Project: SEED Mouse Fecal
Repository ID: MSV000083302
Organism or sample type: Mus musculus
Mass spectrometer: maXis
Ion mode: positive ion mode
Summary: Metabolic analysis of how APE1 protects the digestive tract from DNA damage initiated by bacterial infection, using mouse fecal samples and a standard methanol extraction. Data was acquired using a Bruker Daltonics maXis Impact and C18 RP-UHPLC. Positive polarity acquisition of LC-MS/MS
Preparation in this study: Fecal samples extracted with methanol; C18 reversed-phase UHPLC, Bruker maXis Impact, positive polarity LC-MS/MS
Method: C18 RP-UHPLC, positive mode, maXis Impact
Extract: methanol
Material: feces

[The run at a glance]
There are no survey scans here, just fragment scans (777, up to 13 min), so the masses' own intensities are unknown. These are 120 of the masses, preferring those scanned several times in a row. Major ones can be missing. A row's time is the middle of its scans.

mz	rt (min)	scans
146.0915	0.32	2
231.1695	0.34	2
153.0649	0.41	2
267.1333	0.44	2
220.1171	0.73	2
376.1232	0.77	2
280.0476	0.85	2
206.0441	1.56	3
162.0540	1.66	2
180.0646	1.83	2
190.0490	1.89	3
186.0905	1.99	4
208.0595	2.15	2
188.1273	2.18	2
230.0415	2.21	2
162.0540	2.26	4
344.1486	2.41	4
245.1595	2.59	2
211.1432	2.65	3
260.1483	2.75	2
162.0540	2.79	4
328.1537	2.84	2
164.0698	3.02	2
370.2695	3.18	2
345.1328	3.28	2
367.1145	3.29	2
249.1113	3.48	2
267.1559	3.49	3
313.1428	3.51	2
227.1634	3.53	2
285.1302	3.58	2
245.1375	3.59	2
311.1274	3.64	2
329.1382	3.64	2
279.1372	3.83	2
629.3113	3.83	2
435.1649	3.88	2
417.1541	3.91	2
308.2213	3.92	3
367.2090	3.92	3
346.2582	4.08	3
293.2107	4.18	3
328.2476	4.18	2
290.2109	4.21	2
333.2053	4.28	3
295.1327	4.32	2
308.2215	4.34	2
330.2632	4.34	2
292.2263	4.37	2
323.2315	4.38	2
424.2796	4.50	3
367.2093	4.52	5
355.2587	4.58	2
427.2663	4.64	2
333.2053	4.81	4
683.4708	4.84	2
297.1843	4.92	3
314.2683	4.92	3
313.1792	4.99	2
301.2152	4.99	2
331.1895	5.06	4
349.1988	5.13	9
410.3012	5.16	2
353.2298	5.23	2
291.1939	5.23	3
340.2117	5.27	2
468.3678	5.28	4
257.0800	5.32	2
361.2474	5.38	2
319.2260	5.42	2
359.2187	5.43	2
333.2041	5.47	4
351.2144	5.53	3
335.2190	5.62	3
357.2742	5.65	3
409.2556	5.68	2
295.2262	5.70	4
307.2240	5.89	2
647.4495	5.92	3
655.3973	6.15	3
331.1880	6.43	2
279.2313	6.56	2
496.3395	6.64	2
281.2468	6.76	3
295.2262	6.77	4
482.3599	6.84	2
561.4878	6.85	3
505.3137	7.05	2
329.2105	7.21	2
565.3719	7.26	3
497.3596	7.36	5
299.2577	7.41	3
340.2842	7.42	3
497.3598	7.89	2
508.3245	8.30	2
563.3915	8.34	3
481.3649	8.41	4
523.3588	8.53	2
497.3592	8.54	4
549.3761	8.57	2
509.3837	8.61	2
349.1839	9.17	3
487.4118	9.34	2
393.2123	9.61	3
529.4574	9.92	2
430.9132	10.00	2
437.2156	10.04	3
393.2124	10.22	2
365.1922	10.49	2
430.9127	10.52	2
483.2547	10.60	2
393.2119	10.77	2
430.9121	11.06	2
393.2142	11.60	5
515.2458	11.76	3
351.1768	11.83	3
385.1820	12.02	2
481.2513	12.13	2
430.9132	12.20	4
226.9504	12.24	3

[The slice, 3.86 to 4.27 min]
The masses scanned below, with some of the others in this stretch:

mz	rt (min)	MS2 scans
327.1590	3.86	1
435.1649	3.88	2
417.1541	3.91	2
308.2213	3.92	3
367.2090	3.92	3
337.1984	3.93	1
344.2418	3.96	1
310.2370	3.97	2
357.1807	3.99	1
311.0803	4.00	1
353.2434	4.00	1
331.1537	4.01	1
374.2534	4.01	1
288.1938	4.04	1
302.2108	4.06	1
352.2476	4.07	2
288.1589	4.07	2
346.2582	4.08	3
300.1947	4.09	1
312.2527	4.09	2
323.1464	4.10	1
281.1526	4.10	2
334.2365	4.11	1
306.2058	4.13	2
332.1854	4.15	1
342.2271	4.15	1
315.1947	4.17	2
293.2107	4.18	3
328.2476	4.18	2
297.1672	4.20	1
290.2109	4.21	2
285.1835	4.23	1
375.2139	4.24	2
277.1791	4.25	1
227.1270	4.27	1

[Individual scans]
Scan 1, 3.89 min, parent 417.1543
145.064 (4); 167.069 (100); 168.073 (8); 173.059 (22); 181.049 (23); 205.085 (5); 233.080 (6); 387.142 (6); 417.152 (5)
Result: The ion is C22H25O8+. Likely class: Furanoid lignans.
Candidates for C22H26O9 [M+H-H2O]+, with the chance of each: 0.34 Ciwujiatone, COc1cc(C(=O)C2COC(c3cc(OC)c(O)c(OC)c3)C2CO)cc(OC)c1O; 0.66 other
Peak assignments: m/z 145.064 C10H9O+; m/z 167.069 C9H11O3+; m/z 173.059 C11H9O2+; m/z 181.049 C9H9O4+; m/z 205.085 C12H13O3+; m/z 233.080 C13H13O4+ loss of C9H12O4; m/z 387.142 C21H23O7+ loss of CH2O; m/z 417.152 C22H25O8+ (precursor)

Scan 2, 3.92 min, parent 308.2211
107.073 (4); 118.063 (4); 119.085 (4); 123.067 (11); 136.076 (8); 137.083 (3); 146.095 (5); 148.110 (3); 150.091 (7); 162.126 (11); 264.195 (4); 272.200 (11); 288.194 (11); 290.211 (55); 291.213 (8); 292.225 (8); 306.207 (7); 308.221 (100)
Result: Ion C18H30NO3+, likely [M+H]+ of C18H29NO3; structure open.
Peak assignments: m/z 119.085 C9H11+ loss of C9H19NO3; m/z 123.067 C7H9NO+•; m/z 136.076 C8H10NO+ loss of C10H20O2; m/z 146.095 C10H12N+ loss of C8H18O3; m/z 150.091 C9H12NO+ loss of C9H18O2; m/z 264.195 C16H26NO2+ loss of C2H4O; m/z 272.200 C18H26NO+ loss of 2 H2O; m/z 290.211 C18H28NO2+ loss of H2O; m/z 308.221 C18H30NO3+ (precursor)

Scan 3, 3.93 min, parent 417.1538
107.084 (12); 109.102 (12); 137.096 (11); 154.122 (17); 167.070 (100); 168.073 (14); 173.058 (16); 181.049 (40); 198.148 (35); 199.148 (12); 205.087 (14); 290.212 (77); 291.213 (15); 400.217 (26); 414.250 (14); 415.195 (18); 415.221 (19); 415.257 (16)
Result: The ion is C22H25O8+. A better scan would help confirm this. Some main peaks are unassigned, so the spectrum may be mixed.

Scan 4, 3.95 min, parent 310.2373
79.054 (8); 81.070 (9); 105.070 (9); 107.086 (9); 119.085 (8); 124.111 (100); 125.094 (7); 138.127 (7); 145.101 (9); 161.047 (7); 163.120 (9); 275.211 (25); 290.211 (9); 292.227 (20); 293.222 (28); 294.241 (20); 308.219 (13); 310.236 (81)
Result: Ion formula probably C18H32NO3+.
Peak assignments: m/z 79.054 C6H7+; m/z 81.070 C6H9+; m/z 105.070 C8H9+; m/z 119.085 C9H11+ loss of C9H21NO3; m/z 124.111 C8H14N+ loss of C10H18O3; m/z 138.127 C9H16N+ loss of C9H16O3; m/z 145.101 C11H13+; m/z 292.227 C18H30NO2+ loss of H2O; m/z 310.236 C18H32NO3+ (precursor)

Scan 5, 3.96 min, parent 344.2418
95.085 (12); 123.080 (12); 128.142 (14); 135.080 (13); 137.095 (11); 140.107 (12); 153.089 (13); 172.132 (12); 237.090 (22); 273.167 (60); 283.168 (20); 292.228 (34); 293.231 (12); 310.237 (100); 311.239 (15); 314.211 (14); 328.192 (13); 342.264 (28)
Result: Ion formula probably C18H34NO5+.

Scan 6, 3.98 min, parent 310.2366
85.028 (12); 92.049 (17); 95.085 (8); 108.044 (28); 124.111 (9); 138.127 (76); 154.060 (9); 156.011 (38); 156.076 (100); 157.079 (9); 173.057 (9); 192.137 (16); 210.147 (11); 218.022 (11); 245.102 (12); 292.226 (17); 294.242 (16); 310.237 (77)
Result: Ion formula probably C18H32NO3+.
Peak assignments: m/z 85.028 C4H5O2+; m/z 92.049 C6H6N+; m/z 95.085 C7H11+; m/z 108.044 C6H6NO+; m/z 124.111 C8H14N+ loss of C10H18O3; m/z 138.127 C9H16N+ loss of C9H16O3; m/z 192.137 C12H18NO+ loss of C6H14O2; m/z 210.147 C12H20NO2+ loss of C6H12O; m/z 292.226 C18H30NO2+ loss of H2O; m/z 310.237 C18H32NO3+ (precursor)

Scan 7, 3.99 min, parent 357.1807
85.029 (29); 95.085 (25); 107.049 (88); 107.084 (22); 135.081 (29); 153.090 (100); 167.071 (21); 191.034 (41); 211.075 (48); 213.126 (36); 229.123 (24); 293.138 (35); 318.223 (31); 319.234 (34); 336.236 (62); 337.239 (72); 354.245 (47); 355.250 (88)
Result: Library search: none. No confident formula. By mass alone: 107.049 C7H7O+, 95.085 C7H11+, 85.029 C4H5O2+.

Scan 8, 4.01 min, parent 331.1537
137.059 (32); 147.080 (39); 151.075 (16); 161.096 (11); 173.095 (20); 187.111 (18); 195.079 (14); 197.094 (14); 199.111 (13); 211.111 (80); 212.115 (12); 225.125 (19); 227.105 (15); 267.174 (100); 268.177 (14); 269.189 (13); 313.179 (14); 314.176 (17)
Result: Ion formula probably C19H23O5+.
Peak assignments: m/z 137.059 C8H9O2+ loss of C11H14O3; m/z 147.080 C10H11O+ loss of C9H12O4; m/z 151.075 C9H11O2+ loss of C10H12O3; m/z 161.096 C11H13O+ loss of C8H10O4; m/z 173.095 C12H13O+ loss of C7H10O4; m/z 187.111 C13H15O+ loss of C6H8O4; m/z 195.079 C14H11O+ loss of C5H12O4; m/z 197.094 C14H13O+ loss of C5H10O4; m/z 199.111 C14H15O+ loss of C5H8O4; m/z 211.111 C15H15O+ loss of C4H8O4; m/z 225.125 C16H17O+ loss of C3H6O4; m/z 227.105 C15H15O2+ loss of C4H8O3

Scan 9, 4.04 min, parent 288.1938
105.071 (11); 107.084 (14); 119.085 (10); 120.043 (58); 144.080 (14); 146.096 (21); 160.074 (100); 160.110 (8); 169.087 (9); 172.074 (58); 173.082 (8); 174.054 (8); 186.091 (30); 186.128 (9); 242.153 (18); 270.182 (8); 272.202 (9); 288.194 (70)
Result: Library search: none. Candidate ion formulas, none certain: C18H26NO2+ 0.82. Top candidate: [M+H]+ of C18H25NO2. Under C18H26NO2+: fragments: 242.153 C16H20NO+, 174.054 C10H8NO2+, 172.074 C11H10NO+, 160.074 C10H10NO+, 146.096 C10H12N+, 144.080 C10H10N+, 120.043 C7H6NO+, 119.085 C9H11+, 107.084 C8H11+.

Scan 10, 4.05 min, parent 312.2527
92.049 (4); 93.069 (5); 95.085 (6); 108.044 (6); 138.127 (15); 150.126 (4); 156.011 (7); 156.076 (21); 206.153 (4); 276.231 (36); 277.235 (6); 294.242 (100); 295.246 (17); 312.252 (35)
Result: Ion C18H34NO3+, likely [M+H]+ of C18H33NO3; structure open.
Peak assignments: m/z 92.049 C6H6N+; m/z 93.069 C7H9+; m/z 95.085 C7H11+; m/z 108.044 C6H6NO+; m/z 138.127 C9H16N+ loss of C9H18O3; m/z 150.126 C10H16N+ loss of C8H18O3; m/z 276.231 C18H30NO+ loss of 2 H2O; m/z 294.242 C18H32NO2+ loss of H2O; m/z 312.252 C18H34NO3+ (precursor)

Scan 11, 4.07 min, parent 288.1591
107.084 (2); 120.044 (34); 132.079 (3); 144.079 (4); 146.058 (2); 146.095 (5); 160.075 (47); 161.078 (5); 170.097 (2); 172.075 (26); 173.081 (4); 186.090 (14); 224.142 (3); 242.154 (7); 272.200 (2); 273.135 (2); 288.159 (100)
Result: Ion C17H22NO3+, likely [M+H]+ of C17H21NO3; structure open.
Peak assignments: m/z 107.084 C8H11+ loss of C9H11NO3; m/z 120.044 C7H6NO+ loss of C10H16O2; m/z 132.079 C9H10N+ loss of C8H12O3; m/z 160.075 C10H10NO+ loss of C7H12O2; m/z 172.075 C11H10NO+ loss of C6H12O2; m/z 186.090 C12H12NO+ loss of C5H10O2; m/z 224.142 C16H18N+ loss of CH2O2 + H2O; m/z 242.154 C16H20NO+ loss of CH2O2; m/z 288.159 C17H22NO3+ (precursor)

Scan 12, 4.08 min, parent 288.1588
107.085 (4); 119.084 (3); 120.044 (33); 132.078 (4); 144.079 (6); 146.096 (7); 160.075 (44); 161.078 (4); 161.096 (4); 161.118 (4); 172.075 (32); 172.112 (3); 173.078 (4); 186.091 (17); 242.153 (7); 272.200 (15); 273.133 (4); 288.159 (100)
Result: Ion C17H22NO3+, likely [M+H]+ of C17H21NO3; structure open.
Peak assignments: m/z 107.085 C8H11+ loss of C9H11NO3; m/z 119.084 C9H11+ loss of C8H11NO3; m/z 120.044 C7H6NO+ loss of C10H16O2; m/z 146.096 C10H12N+ loss of C7H10O3; m/z 160.075 C10H10NO+ loss of C7H12O2; m/z 172.075 C11H10NO+ loss of C6H12O2; m/z 186.091 C12H12NO+ loss of C5H10O2; m/z 242.153 C16H20NO+ loss of CH2O2; m/z 288.159 C17H22NO3+ (precursor)

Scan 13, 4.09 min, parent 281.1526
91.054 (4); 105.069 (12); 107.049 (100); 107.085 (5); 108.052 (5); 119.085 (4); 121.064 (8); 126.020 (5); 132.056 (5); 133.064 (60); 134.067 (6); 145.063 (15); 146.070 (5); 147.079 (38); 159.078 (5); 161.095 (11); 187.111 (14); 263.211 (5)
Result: The ion is C19H21O2+.
Peak assignments: m/z 91.054 C7H7+ loss of C12H14O2; m/z 105.069 C8H9+ loss of C11H12O2; m/z 107.049 C7H7O+ loss of C12H14O; m/z 107.085 C8H11+ loss of C11H10O2; m/z 119.085 C9H11+ loss of C10H10O2; m/z 121.064 C8H9O+ loss of C11H12O; m/z 133.064 C9H9O+ loss of C10H12O; m/z 145.063 C10H9O+ loss of C9H12O; m/z 147.079 C10H11O+ loss of C9H10O; m/z 161.095 C11H13O+ loss of C8H8O; m/z 187.111 C13H15O+ loss of C6H6O

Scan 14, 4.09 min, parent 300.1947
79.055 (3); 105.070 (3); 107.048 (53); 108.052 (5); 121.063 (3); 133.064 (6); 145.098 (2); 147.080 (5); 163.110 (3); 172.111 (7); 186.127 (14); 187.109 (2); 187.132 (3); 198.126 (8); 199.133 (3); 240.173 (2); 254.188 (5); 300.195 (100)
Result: Ion C19H26NO2+, likely [M+H]+ of C19H25NO2; structure open.
Peak assignments: m/z 105.070 C8H9+ loss of C11H17NO2; m/z 107.048 C7H7O+ loss of C12H19NO; m/z 133.064 C9H9O+ loss of C10H17NO; m/z 147.080 C10H11O+ loss of C9H15NO; m/z 163.110 C11H15O+ loss of C8H11NO; m/z 172.111 C12H14N+ loss of C7H12O2; m/z 186.127 C13H16N+ loss of C6H10O2; m/z 198.126 C14H16N+ loss of C5H10O2; m/z 240.173 C17H22N+ loss of C2H4O2; m/z 300.195 C19H26NO2+ (precursor)

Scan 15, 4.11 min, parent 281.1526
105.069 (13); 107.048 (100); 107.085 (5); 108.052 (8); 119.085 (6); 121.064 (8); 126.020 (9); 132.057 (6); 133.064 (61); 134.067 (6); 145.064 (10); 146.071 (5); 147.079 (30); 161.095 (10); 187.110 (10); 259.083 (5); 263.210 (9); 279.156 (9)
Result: The ion is C19H21O2+.
Peak assignments: m/z 105.069 C8H9+ loss of C11H12O2; m/z 107.048 C7H7O+ loss of C12H14O; m/z 107.085 C8H11+ loss of C11H10O2; m/z 119.085 C9H11+ loss of C10H10O2; m/z 121.064 C8H9O+ loss of C11H12O; m/z 133.064 C9H9O+ loss of C10H12O; m/z 145.064 C10H9O+ loss of C9H12O; m/z 147.079 C10H11O+ loss of C9H10O; m/z 161.095 C11H13O+ loss of C8H8O

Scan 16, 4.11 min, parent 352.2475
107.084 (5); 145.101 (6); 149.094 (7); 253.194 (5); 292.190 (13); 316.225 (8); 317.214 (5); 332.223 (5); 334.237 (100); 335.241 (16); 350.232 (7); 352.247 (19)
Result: The ion is C20H34NO4+.
Peak assignments: m/z 107.084 C8H11+; m/z 145.101 C11H13+; m/z 149.094 C10H13O+; m/z 253.194 C19H25+; m/z 292.190 C17H26NO3+ loss of C3H8O; m/z 316.225 C20H30NO2+ loss of 2 H2O; m/z 334.237 C20H32NO3+ loss of H2O; m/z 352.247 C20H34NO4+ (precursor)

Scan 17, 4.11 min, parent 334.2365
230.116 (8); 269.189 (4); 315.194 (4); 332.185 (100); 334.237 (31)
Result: Ion formula probably C20H32NO3+. Some main peaks are unassigned, so the spectrum may be mixed.

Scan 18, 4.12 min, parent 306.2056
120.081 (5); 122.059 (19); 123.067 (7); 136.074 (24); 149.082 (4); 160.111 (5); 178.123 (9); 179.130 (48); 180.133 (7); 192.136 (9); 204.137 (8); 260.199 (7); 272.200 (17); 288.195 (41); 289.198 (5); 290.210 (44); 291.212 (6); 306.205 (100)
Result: The ion is C18H28NO3+.
Peak assignments: m/z 120.081 C8H10N+ loss of C10H18O3; m/z 122.059 C7H8NO+ loss of C11H20O2; m/z 123.067 C7H9NO+•; m/z 136.074 C8H10NO+ loss of C10H18O2; m/z 160.111 C11H14N+ loss of C7H14O3; m/z 179.130 C11H17NO+•; m/z 204.137 C13H18NO+ loss of C5H10O2; m/z 260.199 C17H26NO+ loss of CH2O2; m/z 288.195 C18H26NO2+ loss of H2O; m/z 306.205 C18H28NO3+ (precursor)

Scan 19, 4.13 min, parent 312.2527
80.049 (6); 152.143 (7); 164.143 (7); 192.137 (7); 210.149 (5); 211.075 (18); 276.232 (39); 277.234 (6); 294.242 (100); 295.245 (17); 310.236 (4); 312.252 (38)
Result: Ion C18H34NO3+, likely [M+H]+ of C18H33NO3; structure open.
Peak assignments: m/z 80.049 C5H6N+; m/z 152.143 C10H18N+ loss of C8H16O3; m/z 164.143 C11H18N+ loss of C7H16O3; m/z 276.232 C18H30NO+ loss of 2 H2O; m/z 294.242 C18H32NO2+ loss of H2O; m/z 312.252 C18H34NO3+ (precursor)

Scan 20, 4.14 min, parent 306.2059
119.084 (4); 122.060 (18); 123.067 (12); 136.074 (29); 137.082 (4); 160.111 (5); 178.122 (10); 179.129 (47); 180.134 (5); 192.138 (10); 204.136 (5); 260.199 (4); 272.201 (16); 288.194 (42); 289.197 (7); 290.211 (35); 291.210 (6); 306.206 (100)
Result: The ion is C18H28NO3+.
Peak assignments: m/z 119.084 C9H11+ loss of C9H17NO3; m/z 122.060 C7H8NO+ loss of C11H20O2; m/z 123.067 C7H9NO+•; m/z 136.074 C8H10NO+ loss of C10H18O2; m/z 160.111 C11H14N+ loss of C7H14O3; m/z 178.122 C11H16NO+ loss of C7H12O2; m/z 179.129 C11H17NO+•; m/z 260.199 C17H26NO+ loss of CH2O2; m/z 288.194 C18H26NO2+ loss of H2O; m/z 306.206 C18H28NO3+ (precursor)

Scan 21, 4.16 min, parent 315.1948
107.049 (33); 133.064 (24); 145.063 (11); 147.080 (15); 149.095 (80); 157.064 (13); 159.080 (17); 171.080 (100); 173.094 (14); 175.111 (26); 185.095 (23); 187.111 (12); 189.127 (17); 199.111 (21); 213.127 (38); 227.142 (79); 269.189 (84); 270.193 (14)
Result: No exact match. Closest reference: 9-hydroxy-1,4a-dimethyl-7-propan-2-yl-2,3,4,9,10,10a-hexahydrophenanthrene-1-carboxylic acid, CC(C)c1ccc2c(c1)C(O)CC1C(C)(C(=O)O)CCCC21C ([M+H-H2O]+ 299.2006), shifted by +15.9949 (+O). That gives C20H27O3+. Probably an extra oxygen (hydroxylated or oxidized form); the site is not known.
Peak assignments: m/z 107.049 C7H7O+; m/z 133.064 C9H9O+ loss of C11H18O2; m/z 145.063 C10H9O+ loss of C10H18O2; m/z 147.080 C10H11O+ loss of C10H16O2; m/z 149.095 C10H13O+ loss of C10H14O2; m/z 157.064 C11H9O+ loss of C9H18O2; m/z 159.080 C11H11O+ loss of C9H16O2; m/z 171.080 C12H11O+ loss of C8H16O2; m/z 175.111 C12H15O+ loss of C8H12O2; m/z 185.095 C13H13O+ loss of C7H14O2; m/z 187.111 C13H15O+ loss of C7H12O2; m/z 189.127 C13H17O+ loss of C7H10O2; m/z 199.111 C14H15O+ loss of C6H12O2; m/z 213.127 C15H17O+ loss of C5H10O2; m/z 227.142 C16H19O+ loss of C4H8O2; m/z 269.189 C19H25O+ loss of CH2O2

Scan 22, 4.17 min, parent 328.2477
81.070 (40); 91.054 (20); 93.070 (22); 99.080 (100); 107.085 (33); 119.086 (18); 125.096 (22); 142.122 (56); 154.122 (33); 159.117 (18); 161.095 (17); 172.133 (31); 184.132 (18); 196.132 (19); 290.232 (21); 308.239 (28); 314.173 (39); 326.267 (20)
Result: Ion C18H34NO4+, likely [M+H]+ of C18H33NO4; structure open.
Peak assignments: m/z 81.070 C6H9+; m/z 91.054 C7H7+; m/z 93.070 C7H9+; m/z 99.080 C6H11O+; m/z 107.085 C8H11+; m/z 125.096 C8H13O+; m/z 142.122 C8H16NO+ loss of C10H18O3; m/z 154.122 C9H16NO+ loss of C9H18O3; m/z 161.095 C11H13O+; m/z 172.133 C9H18NO2+ loss of C9H16O2; m/z 184.132 C10H18NO2+ loss of C8H16O2; m/z 196.132 C11H18NO2+ loss of C7H16O2

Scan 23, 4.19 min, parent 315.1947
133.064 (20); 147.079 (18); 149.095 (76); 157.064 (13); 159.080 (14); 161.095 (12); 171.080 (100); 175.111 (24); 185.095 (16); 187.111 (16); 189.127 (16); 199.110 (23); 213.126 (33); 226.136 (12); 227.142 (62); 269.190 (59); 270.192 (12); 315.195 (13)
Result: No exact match. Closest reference: 9-hydroxy-1,4a-dimethyl-7-propan-2-yl-2,3,4,9,10,10a-hexahydrophenanthrene-1-carboxylic acid, CC(C)c1ccc2c(c1)C(O)CC1C(C)(C(=O)O)CCCC21C ([M+H-H2O]+ 299.2006), shifted by +15.9949 (+O). That gives C20H27O3+. Suggests an extra oxygen (hydroxylated or oxidized form).
Peak assignments: m/z 133.064 C9H9O+ loss of C11H18O2; m/z 147.079 C10H11O+ loss of C10H16O2; m/z 149.095 C10H13O+ loss of C10H14O2; m/z 157.064 C11H9O+ loss of C9H18O2; m/z 159.080 C11H11O+ loss of C9H16O2; m/z 161.095 C11H13O+ loss of C9H14O2; m/z 171.080 C12H11O+ loss of C8H16O2; m/z 175.111 C12H15O+ loss of C8H12O2; m/z 185.095 C13H13O+ loss of C7H14O2; m/z 187.111 C13H15O+ loss of C7H12O2; m/z 189.127 C13H17O+ loss of C7H10O2; m/z 199.110 C14H15O+ loss of C6H12O2; m/z 213.126 C15H17O+ loss of C5H10O2; m/z 227.142 C16H19O+ loss of C4H8O2; m/z 269.190 C19H25O+ loss of CH2O2; m/z 315.195 C20H27O3+ (precursor)

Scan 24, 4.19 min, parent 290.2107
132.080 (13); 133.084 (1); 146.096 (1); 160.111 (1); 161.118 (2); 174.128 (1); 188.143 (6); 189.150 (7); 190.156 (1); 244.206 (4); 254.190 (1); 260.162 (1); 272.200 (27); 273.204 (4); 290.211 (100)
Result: The ion is C18H28NO2+.
Peak assignments: m/z 132.080 C9H10N+ loss of C9H18O2; m/z 146.096 C10H12N+ loss of C8H16O2; m/z 160.111 C11H14N+ loss of C7H14O2; m/z 188.143 C13H18N+ loss of C5H10O2; m/z 189.150 C13H19N+•; m/z 254.190 C18H24N+ loss of 2 H2O; m/z 260.162 C16H22NO2+ loss of C2H6; m/z 272.200 C18H26NO+ loss of H2O; m/z 290.211 C18H28NO2+ (precursor)

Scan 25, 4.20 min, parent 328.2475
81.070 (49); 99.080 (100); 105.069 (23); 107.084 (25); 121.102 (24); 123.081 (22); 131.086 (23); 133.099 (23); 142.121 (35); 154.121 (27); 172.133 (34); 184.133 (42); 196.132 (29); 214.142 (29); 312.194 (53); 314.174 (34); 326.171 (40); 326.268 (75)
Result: Ion formula probably C18H34NO4+.
Peak assignments: m/z 81.070 C6H9+; m/z 99.080 C6H11O+; m/z 105.069 C8H9+; m/z 107.084 C8H11+; m/z 123.081 C8H11O+; m/z 154.121 C9H16NO+ loss of C9H18O3; m/z 172.133 C9H18NO2+ loss of C9H16O2; m/z 184.133 C10H18NO2+ loss of C8H16O2; m/z 196.132 C11H18NO2+ loss of C7H16O2; m/z 214.142 C11H20NO3+ loss of C7H14O

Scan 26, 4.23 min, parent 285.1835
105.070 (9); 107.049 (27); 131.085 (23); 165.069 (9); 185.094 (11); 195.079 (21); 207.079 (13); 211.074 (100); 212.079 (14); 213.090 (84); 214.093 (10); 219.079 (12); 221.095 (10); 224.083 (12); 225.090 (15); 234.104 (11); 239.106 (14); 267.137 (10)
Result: Ion formula probably C19H25O2+. Some main peaks are unassigned, so the spectrum may be mixed.

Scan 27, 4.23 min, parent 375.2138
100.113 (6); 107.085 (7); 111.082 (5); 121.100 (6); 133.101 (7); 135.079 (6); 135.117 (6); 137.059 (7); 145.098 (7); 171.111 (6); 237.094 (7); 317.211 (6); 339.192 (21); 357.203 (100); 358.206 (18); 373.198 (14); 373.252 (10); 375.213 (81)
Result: Ion formula probably C20H32NaO5+.
Candidates for C20H32O5 [M+Na]+, with the chance of each: 0.10 Prostaglandin E2, CCCCCC(O)C=CC1C(O)CC(=O)C1CC=CCCCC(=O)O; 0.06 PGI2, CCCCCC(O)C=CC1C(O)CC2OC(=CCCCC(=O)O)CC21; 0.04 delta-12-Prostaglandin D2, CCCCCC(O)CC=C1C(=O)CC(O)C1CC=CCCCC(=O)O; 0.03 PGD2 (LMFA03010004), CCCCCC(O)C=CC1C(=O)CC(O)C1CC=CCCCC(=O)O; 0.77 other
Peak assignments: m/z 107.085 C8H11+; m/z 121.100 C9H13+; m/z 135.079 C9H11O+; m/z 135.117 C10H15+; m/z 137.059 C8H9O2+; m/z 357.203 C20H30NaO4+ loss of H2O; m/z 375.213 C20H32NaO5+ (precursor)

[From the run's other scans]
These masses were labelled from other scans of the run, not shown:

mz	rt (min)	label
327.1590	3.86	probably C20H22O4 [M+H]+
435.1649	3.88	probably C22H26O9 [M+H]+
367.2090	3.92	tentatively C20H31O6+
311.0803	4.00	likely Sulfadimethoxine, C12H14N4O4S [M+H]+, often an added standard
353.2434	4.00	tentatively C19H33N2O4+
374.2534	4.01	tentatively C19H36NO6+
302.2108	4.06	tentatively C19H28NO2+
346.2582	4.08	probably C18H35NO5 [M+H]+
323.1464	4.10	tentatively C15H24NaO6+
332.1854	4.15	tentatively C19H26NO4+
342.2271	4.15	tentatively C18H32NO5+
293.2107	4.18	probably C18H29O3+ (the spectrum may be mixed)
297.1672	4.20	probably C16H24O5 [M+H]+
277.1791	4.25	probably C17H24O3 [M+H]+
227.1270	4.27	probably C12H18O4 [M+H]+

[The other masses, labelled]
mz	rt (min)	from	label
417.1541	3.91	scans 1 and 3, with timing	probably [M+H-H2O]+ of the molecule that gives 435.1649 (C22H26O9)
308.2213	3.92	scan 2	probably C18H29NO3 [M+H]+
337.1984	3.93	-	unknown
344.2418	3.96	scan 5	tentatively C18H34NO5+
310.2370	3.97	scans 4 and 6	tentatively C18H32NO3+
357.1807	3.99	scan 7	unknown
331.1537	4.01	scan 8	tentatively C19H23O5+
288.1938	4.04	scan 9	unknown
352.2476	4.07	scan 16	C20H34NO4+
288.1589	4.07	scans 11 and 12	probably C17H21NO3 [M+H]+
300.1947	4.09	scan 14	probably C19H25NO2 [M+H]+
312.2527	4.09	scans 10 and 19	probably C18H33NO3 [M+H]+
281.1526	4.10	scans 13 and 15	C19H21O2+
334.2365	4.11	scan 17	tentatively C20H32NO3+ (the spectrum may be mixed)
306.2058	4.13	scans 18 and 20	C18H28NO3+
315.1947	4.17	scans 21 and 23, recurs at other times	C20H27O3+ (perhaps background, or a peak's tail)
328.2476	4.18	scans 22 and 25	probably C18H33NO4 [M+H]+
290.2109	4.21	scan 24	C18H28NO2+
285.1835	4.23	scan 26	tentatively C19H25O2+ (the spectrum may be mixed)
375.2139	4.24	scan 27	tentatively C20H32NaO5+

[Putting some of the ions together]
- At 3.88 min, 2 masses probably come from one molecule, C22H26O9: 435.1649 [M+H]+ and 417.1541 [M+H-H2O]+.